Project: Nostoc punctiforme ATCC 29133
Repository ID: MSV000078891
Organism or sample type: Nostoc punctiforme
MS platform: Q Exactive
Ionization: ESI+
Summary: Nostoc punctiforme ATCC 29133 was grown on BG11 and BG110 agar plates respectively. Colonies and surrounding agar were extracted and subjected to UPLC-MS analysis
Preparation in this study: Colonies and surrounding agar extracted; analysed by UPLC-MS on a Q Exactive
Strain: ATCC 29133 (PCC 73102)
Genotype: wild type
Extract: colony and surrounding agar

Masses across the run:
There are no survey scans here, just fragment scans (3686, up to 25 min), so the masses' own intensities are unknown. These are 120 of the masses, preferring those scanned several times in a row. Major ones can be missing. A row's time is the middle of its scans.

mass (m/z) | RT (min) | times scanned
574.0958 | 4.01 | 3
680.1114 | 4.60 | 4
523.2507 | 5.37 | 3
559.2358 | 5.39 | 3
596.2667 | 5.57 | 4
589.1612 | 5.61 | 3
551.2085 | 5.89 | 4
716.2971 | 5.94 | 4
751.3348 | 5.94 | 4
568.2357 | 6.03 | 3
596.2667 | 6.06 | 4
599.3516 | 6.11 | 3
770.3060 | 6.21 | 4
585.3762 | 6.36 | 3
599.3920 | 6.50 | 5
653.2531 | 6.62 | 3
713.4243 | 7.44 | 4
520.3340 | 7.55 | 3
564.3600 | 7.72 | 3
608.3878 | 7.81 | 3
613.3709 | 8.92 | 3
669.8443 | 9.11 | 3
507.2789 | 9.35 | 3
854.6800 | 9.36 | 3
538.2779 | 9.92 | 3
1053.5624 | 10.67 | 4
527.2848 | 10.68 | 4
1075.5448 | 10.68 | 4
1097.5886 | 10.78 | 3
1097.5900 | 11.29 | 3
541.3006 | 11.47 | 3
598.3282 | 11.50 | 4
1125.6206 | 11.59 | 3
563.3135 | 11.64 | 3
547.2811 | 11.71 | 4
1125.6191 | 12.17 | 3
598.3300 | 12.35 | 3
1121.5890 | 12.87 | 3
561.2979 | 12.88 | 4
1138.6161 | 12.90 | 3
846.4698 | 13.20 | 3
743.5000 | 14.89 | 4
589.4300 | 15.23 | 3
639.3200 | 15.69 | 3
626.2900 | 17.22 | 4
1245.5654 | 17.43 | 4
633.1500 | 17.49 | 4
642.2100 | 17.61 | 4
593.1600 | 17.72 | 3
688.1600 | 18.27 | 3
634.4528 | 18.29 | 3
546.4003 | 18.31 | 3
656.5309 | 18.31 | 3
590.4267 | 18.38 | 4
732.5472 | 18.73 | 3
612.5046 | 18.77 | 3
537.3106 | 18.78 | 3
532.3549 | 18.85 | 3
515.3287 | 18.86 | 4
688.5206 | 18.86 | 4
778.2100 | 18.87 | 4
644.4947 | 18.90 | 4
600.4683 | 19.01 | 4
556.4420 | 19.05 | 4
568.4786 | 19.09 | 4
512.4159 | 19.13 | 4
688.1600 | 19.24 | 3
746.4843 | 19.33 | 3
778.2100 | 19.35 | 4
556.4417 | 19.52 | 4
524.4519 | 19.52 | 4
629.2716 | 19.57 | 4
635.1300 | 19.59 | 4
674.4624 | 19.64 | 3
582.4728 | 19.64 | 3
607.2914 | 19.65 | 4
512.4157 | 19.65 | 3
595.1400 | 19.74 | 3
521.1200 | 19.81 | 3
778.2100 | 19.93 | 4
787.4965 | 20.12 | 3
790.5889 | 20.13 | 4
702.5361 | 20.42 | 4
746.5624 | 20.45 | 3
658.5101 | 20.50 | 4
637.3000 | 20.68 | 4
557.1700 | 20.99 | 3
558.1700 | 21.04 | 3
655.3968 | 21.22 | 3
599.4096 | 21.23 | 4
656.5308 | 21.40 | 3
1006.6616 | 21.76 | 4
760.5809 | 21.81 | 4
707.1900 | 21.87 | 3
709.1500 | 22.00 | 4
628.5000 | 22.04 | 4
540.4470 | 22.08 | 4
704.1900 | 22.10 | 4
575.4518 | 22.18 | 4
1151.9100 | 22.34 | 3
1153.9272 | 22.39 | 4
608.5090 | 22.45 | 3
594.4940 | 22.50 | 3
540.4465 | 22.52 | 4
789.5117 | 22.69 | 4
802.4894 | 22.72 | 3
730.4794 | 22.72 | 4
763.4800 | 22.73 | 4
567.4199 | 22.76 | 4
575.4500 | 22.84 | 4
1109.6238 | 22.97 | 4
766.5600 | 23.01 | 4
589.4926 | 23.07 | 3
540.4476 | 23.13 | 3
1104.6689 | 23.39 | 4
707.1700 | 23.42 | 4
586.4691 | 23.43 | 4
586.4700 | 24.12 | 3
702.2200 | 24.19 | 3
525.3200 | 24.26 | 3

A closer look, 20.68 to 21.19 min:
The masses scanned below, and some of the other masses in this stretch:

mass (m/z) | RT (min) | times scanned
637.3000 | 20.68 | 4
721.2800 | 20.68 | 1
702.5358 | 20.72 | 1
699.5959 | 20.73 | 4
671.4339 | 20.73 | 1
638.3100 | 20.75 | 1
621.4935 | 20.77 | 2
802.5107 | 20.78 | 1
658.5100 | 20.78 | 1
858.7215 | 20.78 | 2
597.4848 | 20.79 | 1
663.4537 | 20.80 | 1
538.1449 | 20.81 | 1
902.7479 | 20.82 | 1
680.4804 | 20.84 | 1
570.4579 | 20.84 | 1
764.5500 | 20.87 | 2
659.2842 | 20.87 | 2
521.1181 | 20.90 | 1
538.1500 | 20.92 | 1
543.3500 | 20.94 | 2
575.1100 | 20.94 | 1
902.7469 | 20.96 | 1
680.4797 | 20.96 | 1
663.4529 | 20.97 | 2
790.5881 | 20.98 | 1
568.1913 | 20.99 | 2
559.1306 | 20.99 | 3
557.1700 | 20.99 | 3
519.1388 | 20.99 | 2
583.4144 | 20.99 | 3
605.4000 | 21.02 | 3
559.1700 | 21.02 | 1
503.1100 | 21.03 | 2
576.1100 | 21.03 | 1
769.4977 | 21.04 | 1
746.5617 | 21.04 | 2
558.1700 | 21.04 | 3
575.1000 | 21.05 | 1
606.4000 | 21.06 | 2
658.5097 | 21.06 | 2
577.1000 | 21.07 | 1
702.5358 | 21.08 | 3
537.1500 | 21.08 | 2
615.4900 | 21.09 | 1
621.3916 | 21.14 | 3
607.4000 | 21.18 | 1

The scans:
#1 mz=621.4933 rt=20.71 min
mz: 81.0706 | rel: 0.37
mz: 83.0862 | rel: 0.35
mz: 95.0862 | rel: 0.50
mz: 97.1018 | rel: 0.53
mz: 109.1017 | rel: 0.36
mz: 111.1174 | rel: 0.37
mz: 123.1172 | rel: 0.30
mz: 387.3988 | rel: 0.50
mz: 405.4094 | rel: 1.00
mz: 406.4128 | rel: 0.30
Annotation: Composition C34H69O9+; not identified further. (p = 0.99). Class: Fatty Acyls.
Peak assignments:
m/z 123.1172 C9H15+
m/z 111.1174 C8H15+
m/z 109.1017 C8H13+
m/z 97.1018 C7H13+
m/z 95.0862 C7H11+
m/z 83.0862 C6H11+
m/z 81.0706 C6H9+

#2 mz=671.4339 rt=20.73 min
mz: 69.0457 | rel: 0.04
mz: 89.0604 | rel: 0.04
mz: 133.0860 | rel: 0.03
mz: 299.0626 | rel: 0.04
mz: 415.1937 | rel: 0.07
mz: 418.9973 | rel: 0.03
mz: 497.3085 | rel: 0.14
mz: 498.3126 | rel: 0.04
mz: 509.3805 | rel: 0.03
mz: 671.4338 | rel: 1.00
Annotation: Neutral losses: C6H10O5 to 509.3805. Small ions: 89.0604 C4H9O2+, 69.0457 C3H5N2+.

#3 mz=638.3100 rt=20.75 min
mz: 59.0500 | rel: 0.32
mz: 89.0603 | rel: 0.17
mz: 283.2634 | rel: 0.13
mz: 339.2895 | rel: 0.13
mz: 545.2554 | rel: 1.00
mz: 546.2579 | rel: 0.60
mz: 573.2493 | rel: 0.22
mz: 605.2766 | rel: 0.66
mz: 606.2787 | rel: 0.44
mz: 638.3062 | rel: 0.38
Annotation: Small ions: 89.0603 C4H9O2+, 59.0500 C3H7O+.

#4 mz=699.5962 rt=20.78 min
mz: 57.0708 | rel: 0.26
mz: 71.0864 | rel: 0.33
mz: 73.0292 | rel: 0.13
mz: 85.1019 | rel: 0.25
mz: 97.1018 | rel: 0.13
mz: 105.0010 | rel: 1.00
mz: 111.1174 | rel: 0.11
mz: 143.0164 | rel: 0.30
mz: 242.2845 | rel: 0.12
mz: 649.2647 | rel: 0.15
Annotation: Small ions: 111.1174 C8H15+, 97.1018 C7H13+, 85.1019 C6H13+, 73.0292 C3H5O2+, 71.0864 C5H11+, 57.0708 C4H9+.

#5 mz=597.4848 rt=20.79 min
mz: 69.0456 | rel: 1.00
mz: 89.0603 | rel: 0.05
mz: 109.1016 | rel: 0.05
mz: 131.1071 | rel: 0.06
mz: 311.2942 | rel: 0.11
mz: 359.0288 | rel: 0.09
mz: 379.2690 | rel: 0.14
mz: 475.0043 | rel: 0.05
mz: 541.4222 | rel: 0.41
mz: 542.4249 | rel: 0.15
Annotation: Ion formula probably C37H66NaO4+. Another ion of the same compound would help confirm this. Much of the strong signal is not assigned to this ion.

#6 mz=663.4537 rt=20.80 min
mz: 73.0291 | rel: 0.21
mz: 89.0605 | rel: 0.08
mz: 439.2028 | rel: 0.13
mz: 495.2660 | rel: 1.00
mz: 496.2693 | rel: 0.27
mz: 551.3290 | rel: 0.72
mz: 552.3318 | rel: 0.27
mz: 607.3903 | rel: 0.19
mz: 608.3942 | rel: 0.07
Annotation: Likely Tris(2,4-di-tert-butylphenyl)phosphate, CC(C)(C)c1ccc(OP(=O)(Oc2ccc(C(C)(C)C)cc2C(C)(C)C)Oc2ccc(C(C)(C)C)cc2C(C)(C)C)c(C(C)(C)C)c1 (C42H63O4P, [M+H]+). (p = 0.82). Class: Organic phosphoric acids and derivatives.
Possible structures for C42H63O4P [M+H]+ (probability):
0.82 Tris(2,4-di-tert-butylphenyl)phosphate, CC(C)(C)c1ccc(OP(=O)(Oc2ccc(C(C)(C)C)cc2C(C)(C)C)Oc2ccc(C(C)(C)C)cc2C(C)(C)C)c(C(C)(C)C)c1
0.18 none of these
Peak assignments:
m/z 551.3290 C34H48O4P+
m/z 495.2660 C30H40O4P+

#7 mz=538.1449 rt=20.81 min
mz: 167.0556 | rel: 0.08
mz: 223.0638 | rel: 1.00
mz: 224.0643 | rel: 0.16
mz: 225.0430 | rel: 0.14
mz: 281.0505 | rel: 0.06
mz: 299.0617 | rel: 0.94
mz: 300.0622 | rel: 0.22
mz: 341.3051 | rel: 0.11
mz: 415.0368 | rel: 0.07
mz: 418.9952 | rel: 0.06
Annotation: Reads as siloxane background ion. (p = 0.95)

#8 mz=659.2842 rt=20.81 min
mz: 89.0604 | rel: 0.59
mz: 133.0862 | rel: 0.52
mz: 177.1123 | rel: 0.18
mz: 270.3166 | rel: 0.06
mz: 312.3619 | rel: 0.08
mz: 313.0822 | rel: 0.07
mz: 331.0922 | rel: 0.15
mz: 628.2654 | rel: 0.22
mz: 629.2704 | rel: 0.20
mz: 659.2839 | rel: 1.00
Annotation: Small ions: 89.0604 C4H9O2+.

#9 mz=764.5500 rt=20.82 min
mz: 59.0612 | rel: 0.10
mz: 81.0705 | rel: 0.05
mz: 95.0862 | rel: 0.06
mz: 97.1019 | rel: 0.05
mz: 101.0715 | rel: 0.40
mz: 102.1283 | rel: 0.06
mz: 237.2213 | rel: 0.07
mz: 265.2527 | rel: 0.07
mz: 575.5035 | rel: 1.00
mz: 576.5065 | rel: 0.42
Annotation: Small ions: 102.1283 C6H16N+, 101.0715 C4H9N2O+, 95.0862 C7H11+, 81.0705 C6H9+, 59.0612 C2H7N2+.

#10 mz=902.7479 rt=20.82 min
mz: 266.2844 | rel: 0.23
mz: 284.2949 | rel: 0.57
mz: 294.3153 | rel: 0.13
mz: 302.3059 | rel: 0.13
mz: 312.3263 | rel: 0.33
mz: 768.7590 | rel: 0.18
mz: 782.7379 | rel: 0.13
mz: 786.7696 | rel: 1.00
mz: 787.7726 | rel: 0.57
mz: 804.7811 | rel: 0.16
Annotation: Unassigned.

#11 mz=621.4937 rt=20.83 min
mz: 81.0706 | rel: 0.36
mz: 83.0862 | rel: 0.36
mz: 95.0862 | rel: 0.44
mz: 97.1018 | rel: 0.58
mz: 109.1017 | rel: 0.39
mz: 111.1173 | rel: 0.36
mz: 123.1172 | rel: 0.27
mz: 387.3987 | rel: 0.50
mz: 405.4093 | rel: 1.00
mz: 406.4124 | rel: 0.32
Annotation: Composition C34H69O9+; not identified further. (p = 0.99).
Peak assignments:
m/z 123.1172 C9H15+
m/z 111.1173 C8H15+
m/z 109.1017 C8H13+
m/z 97.1018 C7H13+
m/z 95.0862 C7H11+
m/z 83.0862 C6H11+
m/z 81.0706 C6H9+

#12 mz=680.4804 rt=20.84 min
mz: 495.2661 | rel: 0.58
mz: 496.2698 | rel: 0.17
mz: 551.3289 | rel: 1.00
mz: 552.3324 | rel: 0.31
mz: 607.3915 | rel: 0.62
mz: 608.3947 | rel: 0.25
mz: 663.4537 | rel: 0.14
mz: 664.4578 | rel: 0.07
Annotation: Likely Tris(2,4-di-tert-butylphenyl)phosphate, CC(C)(C)c1ccc(OP(=O)(Oc2ccc(C(C)(C)C)cc2C(C)(C)C)Oc2ccc(C(C)(C)C)cc2C(C)(C)C)c(C(C)(C)C)c1 (C42H63O4P, [M+NH4]+). (p = 0.80). Class: Organic phosphoric acids and derivatives.
Possible structures for C42H63O4P [M+NH4]+ (probability):
0.80 Tris(2,4-di-tert-butylphenyl)phosphate, CC(C)(C)c1ccc(OP(=O)(Oc2ccc(C(C)(C)C)cc2C(C)(C)C)Oc2ccc(C(C)(C)C)cc2C(C)(C)C)c(C(C)(C)C)c1
0.20 none of these
Peak assignments:
m/z 663.4537 C42H64O4P+ (NH3 lost)
m/z 607.3915 C38H56O4P+ (C4H11N lost)
m/z 551.3289 C34H48O4P+
m/z 495.2661 C30H40O4P+

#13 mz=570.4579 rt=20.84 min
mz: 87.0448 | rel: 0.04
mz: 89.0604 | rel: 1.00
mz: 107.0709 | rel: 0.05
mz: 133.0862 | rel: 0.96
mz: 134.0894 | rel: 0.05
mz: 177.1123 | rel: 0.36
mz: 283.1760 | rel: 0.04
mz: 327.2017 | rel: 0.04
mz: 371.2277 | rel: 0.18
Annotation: Likely formula C29H60O9 ([M+NH4]+, ion C29H64NO9+). (p = 0.96). Class: Organooxygen compounds.
Possible structures for C29H60O9 [M+NH4]+ (probability):
0.26 CCCCCCCCCCCC(C)OCCOCCOCCOCCOCCOCCOCCOCCO
0.14 CCCCCCCCCCCCCOCCOCCOCCOCCOCCOCCOCCOCCO
0.04 CCCCCCCCCCC(CC)OCCOCCOCCOCCOCCOCCOCCOCCO (in silico)
0.03 CCCCCCC(CCCCCC)OCCOCCOCCOCCOCCOCCOCCOCCO (in silico)
0.53 none of these
Peak assignments:
m/z 371.2277 C16H35O9+
m/z 327.2017 C14H31O8+
m/z 283.1760 C12H27O7+
m/z 177.1123 C8H17O4+
m/z 133.0862 C6H13O3+
m/z 107.0709 C4H11O3+
m/z 89.0604 C4H9O2+
m/z 87.0448 C4H7O2+

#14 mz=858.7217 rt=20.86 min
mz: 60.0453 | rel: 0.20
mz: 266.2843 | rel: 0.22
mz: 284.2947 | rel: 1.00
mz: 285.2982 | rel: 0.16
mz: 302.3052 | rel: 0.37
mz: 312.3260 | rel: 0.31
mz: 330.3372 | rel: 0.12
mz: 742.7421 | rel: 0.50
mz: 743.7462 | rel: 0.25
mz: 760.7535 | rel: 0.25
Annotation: Small ions: 60.0453 C2H6NO+.

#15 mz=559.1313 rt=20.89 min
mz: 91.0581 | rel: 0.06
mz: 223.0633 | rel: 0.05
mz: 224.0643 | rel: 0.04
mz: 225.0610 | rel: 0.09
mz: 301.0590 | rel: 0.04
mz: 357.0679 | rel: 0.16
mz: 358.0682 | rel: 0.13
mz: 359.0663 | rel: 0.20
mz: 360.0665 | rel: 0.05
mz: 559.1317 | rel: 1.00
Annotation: No annotation.

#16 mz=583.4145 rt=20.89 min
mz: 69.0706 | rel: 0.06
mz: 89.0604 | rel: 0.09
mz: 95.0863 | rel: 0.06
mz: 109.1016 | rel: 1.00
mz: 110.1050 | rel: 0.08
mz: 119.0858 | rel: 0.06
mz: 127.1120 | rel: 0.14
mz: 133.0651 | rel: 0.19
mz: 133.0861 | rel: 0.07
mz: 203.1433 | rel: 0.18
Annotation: Likely formula C40H54O3 ([M+H]+, ion C40H55O3+). A better scan would help confirm this. (p = 0.87).
Possible structures for C40H54O3 [M+H]+ (probability):
0.09 CC(C#CC1=C(C)CC(O)CC1(C)C)=CC=CC(C)=CC=CC=C(C)C=CC=C(C)C=CC(=O)C1(C)CC(O)CC1(C)C (in silico)
0.05 CC(C=CC=C(C)C=CC1=C(C)C(=O)CCC1(C)C)=CC=CC=C(C)C=CC=C(C)C=CC1C(C)C(=O)C(O)CC1(C)C
0.86 none of these
Peak assignments:
m/z 203.1433 C14H19O+
m/z 133.0651 C9H9O+
m/z 127.1120 C8H15O+
m/z 119.0858 C9H11+
m/z 109.1016 C8H13+
m/z 95.0863 C7H11+
m/z 69.0706 C5H9+

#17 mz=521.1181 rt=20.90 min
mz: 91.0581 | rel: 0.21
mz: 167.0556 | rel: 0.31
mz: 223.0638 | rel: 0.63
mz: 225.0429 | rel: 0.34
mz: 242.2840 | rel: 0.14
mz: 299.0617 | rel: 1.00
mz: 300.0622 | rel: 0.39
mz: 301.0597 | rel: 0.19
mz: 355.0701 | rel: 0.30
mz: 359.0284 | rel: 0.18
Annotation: Reads as siloxane background ion. (p = 0.95)

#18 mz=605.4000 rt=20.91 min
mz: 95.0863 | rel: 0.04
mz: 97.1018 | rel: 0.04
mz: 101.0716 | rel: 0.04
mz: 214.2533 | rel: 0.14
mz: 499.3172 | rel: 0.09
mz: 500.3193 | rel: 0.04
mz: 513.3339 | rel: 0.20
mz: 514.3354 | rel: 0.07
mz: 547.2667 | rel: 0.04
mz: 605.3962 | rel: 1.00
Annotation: Small ions: 101.0716 C4H9N2O+, 97.1018 C7H13+, 95.0863 C7H11+.

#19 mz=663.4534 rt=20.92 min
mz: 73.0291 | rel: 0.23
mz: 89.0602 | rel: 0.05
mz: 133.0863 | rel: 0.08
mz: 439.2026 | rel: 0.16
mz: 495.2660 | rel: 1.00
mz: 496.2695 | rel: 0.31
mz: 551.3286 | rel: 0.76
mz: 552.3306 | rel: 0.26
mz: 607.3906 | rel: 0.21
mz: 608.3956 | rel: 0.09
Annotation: Likely Tris(2,4-di-tert-butylphenyl)phosphate, CC(C)(C)c1ccc(OP(=O)(Oc2ccc(C(C)(C)C)cc2C(C)(C)C)Oc2ccc(C(C)(C)C)cc2C(C)(C)C)c(C(C)(C)C)c1 (C42H63O4P, [M+H]+). (p = 0.81).
Possible structures for C42H63O4P [M+H]+ (probability):
0.81 Tris(2,4-di-tert-butylphenyl)phosphate, CC(C)(C)c1ccc(OP(=O)(Oc2ccc(C(C)(C)C)cc2C(C)(C)C)Oc2ccc(C(C)(C)C)cc2C(C)(C)C)c(C(C)(C)C)c1
0.19 none of these
Peak assignments:
m/z 551.3286 C34H48O4P+
m/z 495.2660 C30H40O4P+

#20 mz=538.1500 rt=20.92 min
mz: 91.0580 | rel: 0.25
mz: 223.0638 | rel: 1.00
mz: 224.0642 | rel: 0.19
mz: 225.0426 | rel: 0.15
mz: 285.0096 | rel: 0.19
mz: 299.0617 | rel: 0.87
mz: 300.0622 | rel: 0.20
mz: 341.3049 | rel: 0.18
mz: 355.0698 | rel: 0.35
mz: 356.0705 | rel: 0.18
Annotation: Reads as siloxane background ion. (p = 0.95)

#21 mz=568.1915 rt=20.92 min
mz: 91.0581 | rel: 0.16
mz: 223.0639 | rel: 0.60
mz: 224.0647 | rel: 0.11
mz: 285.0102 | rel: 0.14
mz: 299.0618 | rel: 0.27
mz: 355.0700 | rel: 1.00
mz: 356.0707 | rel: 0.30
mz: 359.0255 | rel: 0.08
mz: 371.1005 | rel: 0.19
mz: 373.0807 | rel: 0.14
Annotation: Reads as siloxane background ion. (p = 0.95)

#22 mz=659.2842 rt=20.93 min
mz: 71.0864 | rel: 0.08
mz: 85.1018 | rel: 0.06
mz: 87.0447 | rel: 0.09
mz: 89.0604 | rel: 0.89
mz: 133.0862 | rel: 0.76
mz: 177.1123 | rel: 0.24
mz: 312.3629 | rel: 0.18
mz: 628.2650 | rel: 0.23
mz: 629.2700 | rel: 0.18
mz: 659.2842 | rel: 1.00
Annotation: Small ions: 89.0604 C4H9O2+, 87.0447 C4H7O2+, 85.1018 C6H13+, 71.0864 C5H11+.

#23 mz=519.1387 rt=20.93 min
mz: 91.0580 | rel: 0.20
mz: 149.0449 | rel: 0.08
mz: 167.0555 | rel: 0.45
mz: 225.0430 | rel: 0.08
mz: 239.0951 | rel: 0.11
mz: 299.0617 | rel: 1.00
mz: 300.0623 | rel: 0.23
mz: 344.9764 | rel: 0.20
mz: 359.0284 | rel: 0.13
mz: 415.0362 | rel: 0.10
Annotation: Reads as siloxane background ion. (p = 0.95)

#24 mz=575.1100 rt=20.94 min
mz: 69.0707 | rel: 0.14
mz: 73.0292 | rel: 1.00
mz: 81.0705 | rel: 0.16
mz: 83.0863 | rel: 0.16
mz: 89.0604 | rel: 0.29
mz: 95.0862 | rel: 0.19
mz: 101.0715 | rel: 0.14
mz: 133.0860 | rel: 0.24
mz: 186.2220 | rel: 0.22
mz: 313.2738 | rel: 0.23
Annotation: Small ions: 101.0715 C4H9N2O+, 95.0862 C7H11+, 89.0604 C4H9O2+, 83.0863 C6H11+, 81.0705 C6H9+, 73.0292 C3H5O2+, 69.0707 C5H9+.

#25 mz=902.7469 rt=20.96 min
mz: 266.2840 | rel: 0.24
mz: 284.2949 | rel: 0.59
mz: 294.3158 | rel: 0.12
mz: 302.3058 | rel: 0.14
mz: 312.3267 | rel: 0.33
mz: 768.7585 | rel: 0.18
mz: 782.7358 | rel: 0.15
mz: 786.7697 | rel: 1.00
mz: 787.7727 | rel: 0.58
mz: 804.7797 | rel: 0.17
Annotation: No annotation.

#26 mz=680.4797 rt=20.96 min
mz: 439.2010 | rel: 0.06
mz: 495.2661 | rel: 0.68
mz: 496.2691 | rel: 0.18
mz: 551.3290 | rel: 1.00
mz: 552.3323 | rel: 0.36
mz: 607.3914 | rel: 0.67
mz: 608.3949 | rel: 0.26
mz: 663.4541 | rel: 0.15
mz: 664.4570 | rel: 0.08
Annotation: Likely Tris(2,4-di-tert-butylphenyl)phosphate, CC(C)(C)c1ccc(OP(=O)(Oc2ccc(C(C)(C)C)cc2C(C)(C)C)Oc2ccc(C(C)(C)C)cc2C(C)(C)C)c(C(C)(C)C)c1 (C42H63O4P, [M+NH4]+). (p = 0.80). Class: Organic phosphoric acids and derivatives.
Possible structures for C42H63O4P [M+NH4]+ (probability):
0.80 Tris(2,4-di-tert-butylphenyl)phosphate, CC(C)(C)c1ccc(OP(=O)(Oc2ccc(C(C)(C)C)cc2C(C)(C)C)Oc2ccc(C(C)(C)C)cc2C(C)(C)C)c(C(C)(C)C)c1
0.20 none of these
Peak assignments:
m/z 663.4541 C42H64O4P+ (NH3 lost)
m/z 607.3914 C38H56O4P+ (C4H11N lost)
m/z 551.3290 C34H48O4P+
m/z 495.2661 C30H40O4P+

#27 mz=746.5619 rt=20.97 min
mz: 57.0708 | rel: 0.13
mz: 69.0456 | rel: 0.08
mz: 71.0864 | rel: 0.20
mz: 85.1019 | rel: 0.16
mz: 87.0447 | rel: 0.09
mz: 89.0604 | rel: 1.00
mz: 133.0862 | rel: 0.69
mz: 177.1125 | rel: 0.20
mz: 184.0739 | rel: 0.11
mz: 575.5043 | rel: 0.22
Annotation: Likely formula C37H76O13 ([M+NH4]+, ion C37H80NO13+). (p = 0.75).
Possible structures for C37H76O13 [M+NH4]+ (probability):
0.48 CCCCCCCCCCCCCOCCOCCOCCOCCOCCOCCOCCOCCOCCOCCOCCOCCO
0.03 CCCCCCCOCCOCCOCCOCCOCCOCCOCCOCCOCCOCCOCCOCCOCCCCCC
0.49 none of these
Peak assignments:
m/z 177.1125 C8H17O4+
m/z 133.0862 C6H13O3+
m/z 89.0604 C4H9O2+
m/z 87.0447 C4H7O2+
m/z 85.1019 C6H13+
m/z 71.0864 C5H11+
m/z 57.0708 C4H9+

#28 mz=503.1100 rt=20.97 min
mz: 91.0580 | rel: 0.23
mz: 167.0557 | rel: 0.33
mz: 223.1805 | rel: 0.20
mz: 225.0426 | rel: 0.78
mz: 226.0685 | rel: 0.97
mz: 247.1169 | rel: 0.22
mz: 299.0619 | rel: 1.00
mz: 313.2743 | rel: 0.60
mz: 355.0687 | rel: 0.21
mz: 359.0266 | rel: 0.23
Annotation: Unassigned.

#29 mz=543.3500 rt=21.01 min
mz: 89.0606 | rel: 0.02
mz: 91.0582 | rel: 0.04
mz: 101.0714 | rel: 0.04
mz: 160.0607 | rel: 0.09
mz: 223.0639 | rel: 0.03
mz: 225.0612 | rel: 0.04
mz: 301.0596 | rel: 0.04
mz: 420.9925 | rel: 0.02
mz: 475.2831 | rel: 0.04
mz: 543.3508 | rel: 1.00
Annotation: Small ions: 101.0714 C4H9N2O+, 89.0606 C4H9O2+.

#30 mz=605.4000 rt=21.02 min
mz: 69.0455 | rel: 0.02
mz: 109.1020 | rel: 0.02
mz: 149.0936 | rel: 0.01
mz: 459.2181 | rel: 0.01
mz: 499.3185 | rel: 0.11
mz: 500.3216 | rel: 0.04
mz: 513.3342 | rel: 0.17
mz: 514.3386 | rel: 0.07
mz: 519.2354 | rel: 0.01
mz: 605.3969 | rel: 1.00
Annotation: Likely formula C40H54O3 ([M+Na]+, ion C40H54NaO3+). (p = 0.84). Class: Prenol lipids. Another ion of the same compound would help confirm this.
Peak assignments:
m/z 605.3969 C40H54NaO3+ precursor
m/z 513.3342 C33H46NaO3+ (C7H8 lost)
m/z 499.3185 C32H44NaO3+
m/z 149.0936 C8H14NaO+
m/z 109.1020 C8H13+

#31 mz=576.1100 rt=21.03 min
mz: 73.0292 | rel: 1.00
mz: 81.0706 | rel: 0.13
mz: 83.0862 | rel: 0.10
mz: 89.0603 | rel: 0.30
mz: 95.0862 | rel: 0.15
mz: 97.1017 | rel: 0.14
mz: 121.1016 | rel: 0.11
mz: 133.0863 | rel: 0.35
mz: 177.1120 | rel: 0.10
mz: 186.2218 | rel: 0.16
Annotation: Small ions: 121.1016 C9H13+, 97.1017 C7H13+, 95.0862 C7H11+, 89.0603 C4H9O2+, 83.0862 C6H11+, 81.0706 C6H9+, 73.0292 C3H5O2+.

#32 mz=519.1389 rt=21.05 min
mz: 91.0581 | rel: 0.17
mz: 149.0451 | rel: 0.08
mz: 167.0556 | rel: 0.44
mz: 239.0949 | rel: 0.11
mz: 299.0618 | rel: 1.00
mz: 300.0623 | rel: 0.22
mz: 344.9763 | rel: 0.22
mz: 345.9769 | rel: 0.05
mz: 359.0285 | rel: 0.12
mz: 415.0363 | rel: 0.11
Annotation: Reads as siloxane background ion. (p = 0.95)

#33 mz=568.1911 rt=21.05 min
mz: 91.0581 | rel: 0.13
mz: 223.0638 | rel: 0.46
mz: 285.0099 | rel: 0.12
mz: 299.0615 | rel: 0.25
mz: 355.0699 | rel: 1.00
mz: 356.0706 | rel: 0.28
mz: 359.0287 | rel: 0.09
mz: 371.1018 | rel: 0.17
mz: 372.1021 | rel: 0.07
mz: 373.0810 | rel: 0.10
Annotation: Reads as siloxane background ion. (p = 0.95)

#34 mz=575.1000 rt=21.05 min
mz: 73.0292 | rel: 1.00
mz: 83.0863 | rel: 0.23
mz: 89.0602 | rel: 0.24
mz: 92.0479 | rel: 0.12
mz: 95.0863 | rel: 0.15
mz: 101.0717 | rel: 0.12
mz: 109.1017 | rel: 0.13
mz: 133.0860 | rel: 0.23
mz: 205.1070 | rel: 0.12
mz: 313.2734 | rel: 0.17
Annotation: Small ions: 109.1017 C8H13+, 101.0717 C4H9N2O+, 95.0863 C7H11+, 89.0602 C4H9O2+, 83.0863 C6H11+, 73.0292 C3H5O2+. Formula candidates: C21H23N2O17+ 0.16.

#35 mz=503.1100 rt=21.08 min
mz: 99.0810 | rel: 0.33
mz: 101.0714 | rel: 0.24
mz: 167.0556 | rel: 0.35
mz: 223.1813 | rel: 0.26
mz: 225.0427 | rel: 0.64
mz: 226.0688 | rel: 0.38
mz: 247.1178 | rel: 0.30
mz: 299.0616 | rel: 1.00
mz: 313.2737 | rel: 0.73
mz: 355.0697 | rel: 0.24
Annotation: Small ions: 101.0714 C4H9N2O+, 99.0810 C6H11O+.

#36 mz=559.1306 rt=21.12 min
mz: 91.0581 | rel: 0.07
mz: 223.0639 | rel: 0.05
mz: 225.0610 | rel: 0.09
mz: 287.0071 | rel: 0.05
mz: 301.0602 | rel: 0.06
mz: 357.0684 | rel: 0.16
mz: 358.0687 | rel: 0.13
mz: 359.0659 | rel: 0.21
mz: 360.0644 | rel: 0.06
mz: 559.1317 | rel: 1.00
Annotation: No annotation.

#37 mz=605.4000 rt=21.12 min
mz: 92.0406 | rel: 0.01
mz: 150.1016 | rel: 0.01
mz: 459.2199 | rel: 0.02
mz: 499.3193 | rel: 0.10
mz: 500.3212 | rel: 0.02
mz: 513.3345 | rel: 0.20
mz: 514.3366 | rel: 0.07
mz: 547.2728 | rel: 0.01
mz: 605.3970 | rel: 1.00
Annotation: Likely formula C40H54O3 ([M+Na]+, ion C40H54NaO3+). (p = 0.85). Class: Prenol lipids. Another ion of the same compound would help confirm this.
Peak assignments:
m/z 605.3970 C40H54NaO3+ precursor
m/z 513.3345 C33H46NaO3+ (C7H8 lost)
m/z 499.3193 C32H44NaO3+

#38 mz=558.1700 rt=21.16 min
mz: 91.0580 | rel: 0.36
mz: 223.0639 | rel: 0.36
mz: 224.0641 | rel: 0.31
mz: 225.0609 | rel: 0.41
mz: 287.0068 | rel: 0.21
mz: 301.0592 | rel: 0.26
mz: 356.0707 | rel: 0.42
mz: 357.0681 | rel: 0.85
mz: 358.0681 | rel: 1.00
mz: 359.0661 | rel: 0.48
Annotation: Unassigned.

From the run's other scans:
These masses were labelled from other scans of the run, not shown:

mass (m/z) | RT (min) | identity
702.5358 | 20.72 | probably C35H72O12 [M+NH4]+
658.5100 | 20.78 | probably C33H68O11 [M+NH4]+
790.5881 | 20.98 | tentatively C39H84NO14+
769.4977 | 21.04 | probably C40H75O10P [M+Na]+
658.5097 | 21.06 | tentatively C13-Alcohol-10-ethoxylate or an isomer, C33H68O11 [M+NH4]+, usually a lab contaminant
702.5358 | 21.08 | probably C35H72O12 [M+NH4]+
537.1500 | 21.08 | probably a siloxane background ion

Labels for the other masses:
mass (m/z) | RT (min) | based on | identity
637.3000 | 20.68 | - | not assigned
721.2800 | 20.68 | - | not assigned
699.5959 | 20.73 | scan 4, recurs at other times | not assigned (perhaps background, or a peak's tail)
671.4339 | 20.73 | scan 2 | not assigned
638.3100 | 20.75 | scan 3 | not assigned
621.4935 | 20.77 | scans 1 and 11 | C34H69O9+
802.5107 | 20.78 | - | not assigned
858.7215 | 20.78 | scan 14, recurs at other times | not assigned (perhaps background, or a peak's tail)
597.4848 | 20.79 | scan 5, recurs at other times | tentatively C37H66NaO4+ (the spectrum may be mixed) (perhaps background, or a peak's tail)
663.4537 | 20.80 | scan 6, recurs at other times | likely Tris(2,4-di-tert-butylphenyl)phosphate, C42H63O4P [M+H]+, usually a lab contaminant (perhaps background, or a peak's tail)
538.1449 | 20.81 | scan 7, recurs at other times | probably a siloxane background ion (perhaps background, or a peak's tail)
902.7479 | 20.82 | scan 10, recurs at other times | not assigned (perhaps background, or a peak's tail)
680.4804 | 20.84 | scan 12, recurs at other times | likely Tris(2,4-di-tert-butylphenyl)phosphate, C42H63O4P [M+NH4]+, usually a lab contaminant (perhaps background, or a peak's tail)
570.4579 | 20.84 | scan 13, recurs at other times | probably C29H60O9 [M+NH4]+ (perhaps background, or a peak's tail)
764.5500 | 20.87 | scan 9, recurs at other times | not assigned (perhaps background, or a peak's tail)
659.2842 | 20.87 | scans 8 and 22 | not assigned
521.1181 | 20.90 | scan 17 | probably a siloxane background ion
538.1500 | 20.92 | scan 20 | probably a siloxane background ion
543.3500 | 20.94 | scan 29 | not assigned
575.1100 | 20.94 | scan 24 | not assigned
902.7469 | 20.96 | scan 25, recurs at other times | not assigned (perhaps background, or a peak's tail)
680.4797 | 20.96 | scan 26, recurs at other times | likely Tris(2,4-di-tert-butylphenyl)phosphate, C42H63O4P [M+NH4]+, usually a lab contaminant (perhaps background, or a peak's tail)
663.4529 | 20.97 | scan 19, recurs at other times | likely Tris(2,4-di-tert-butylphenyl)phosphate, C42H63O4P [M+H]+, usually a lab contaminant (perhaps background, or a peak's tail)
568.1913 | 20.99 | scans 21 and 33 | probably a siloxane background ion
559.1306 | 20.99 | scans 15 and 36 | not assigned
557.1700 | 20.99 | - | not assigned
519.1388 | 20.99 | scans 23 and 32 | probably a siloxane background ion
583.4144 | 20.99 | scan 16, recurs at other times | probably C40H54O3 [M+H]+ (perhaps background, or a peak's tail)
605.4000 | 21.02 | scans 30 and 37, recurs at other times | probably C40H54O3 [M+Na]+ (perhaps background, or a peak's tail)
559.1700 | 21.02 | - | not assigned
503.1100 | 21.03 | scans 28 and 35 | not assigned
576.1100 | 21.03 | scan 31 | not assigned
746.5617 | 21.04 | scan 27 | probably C37H76O13 [M+NH4]+
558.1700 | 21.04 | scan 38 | not assigned
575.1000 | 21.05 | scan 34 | not assigned
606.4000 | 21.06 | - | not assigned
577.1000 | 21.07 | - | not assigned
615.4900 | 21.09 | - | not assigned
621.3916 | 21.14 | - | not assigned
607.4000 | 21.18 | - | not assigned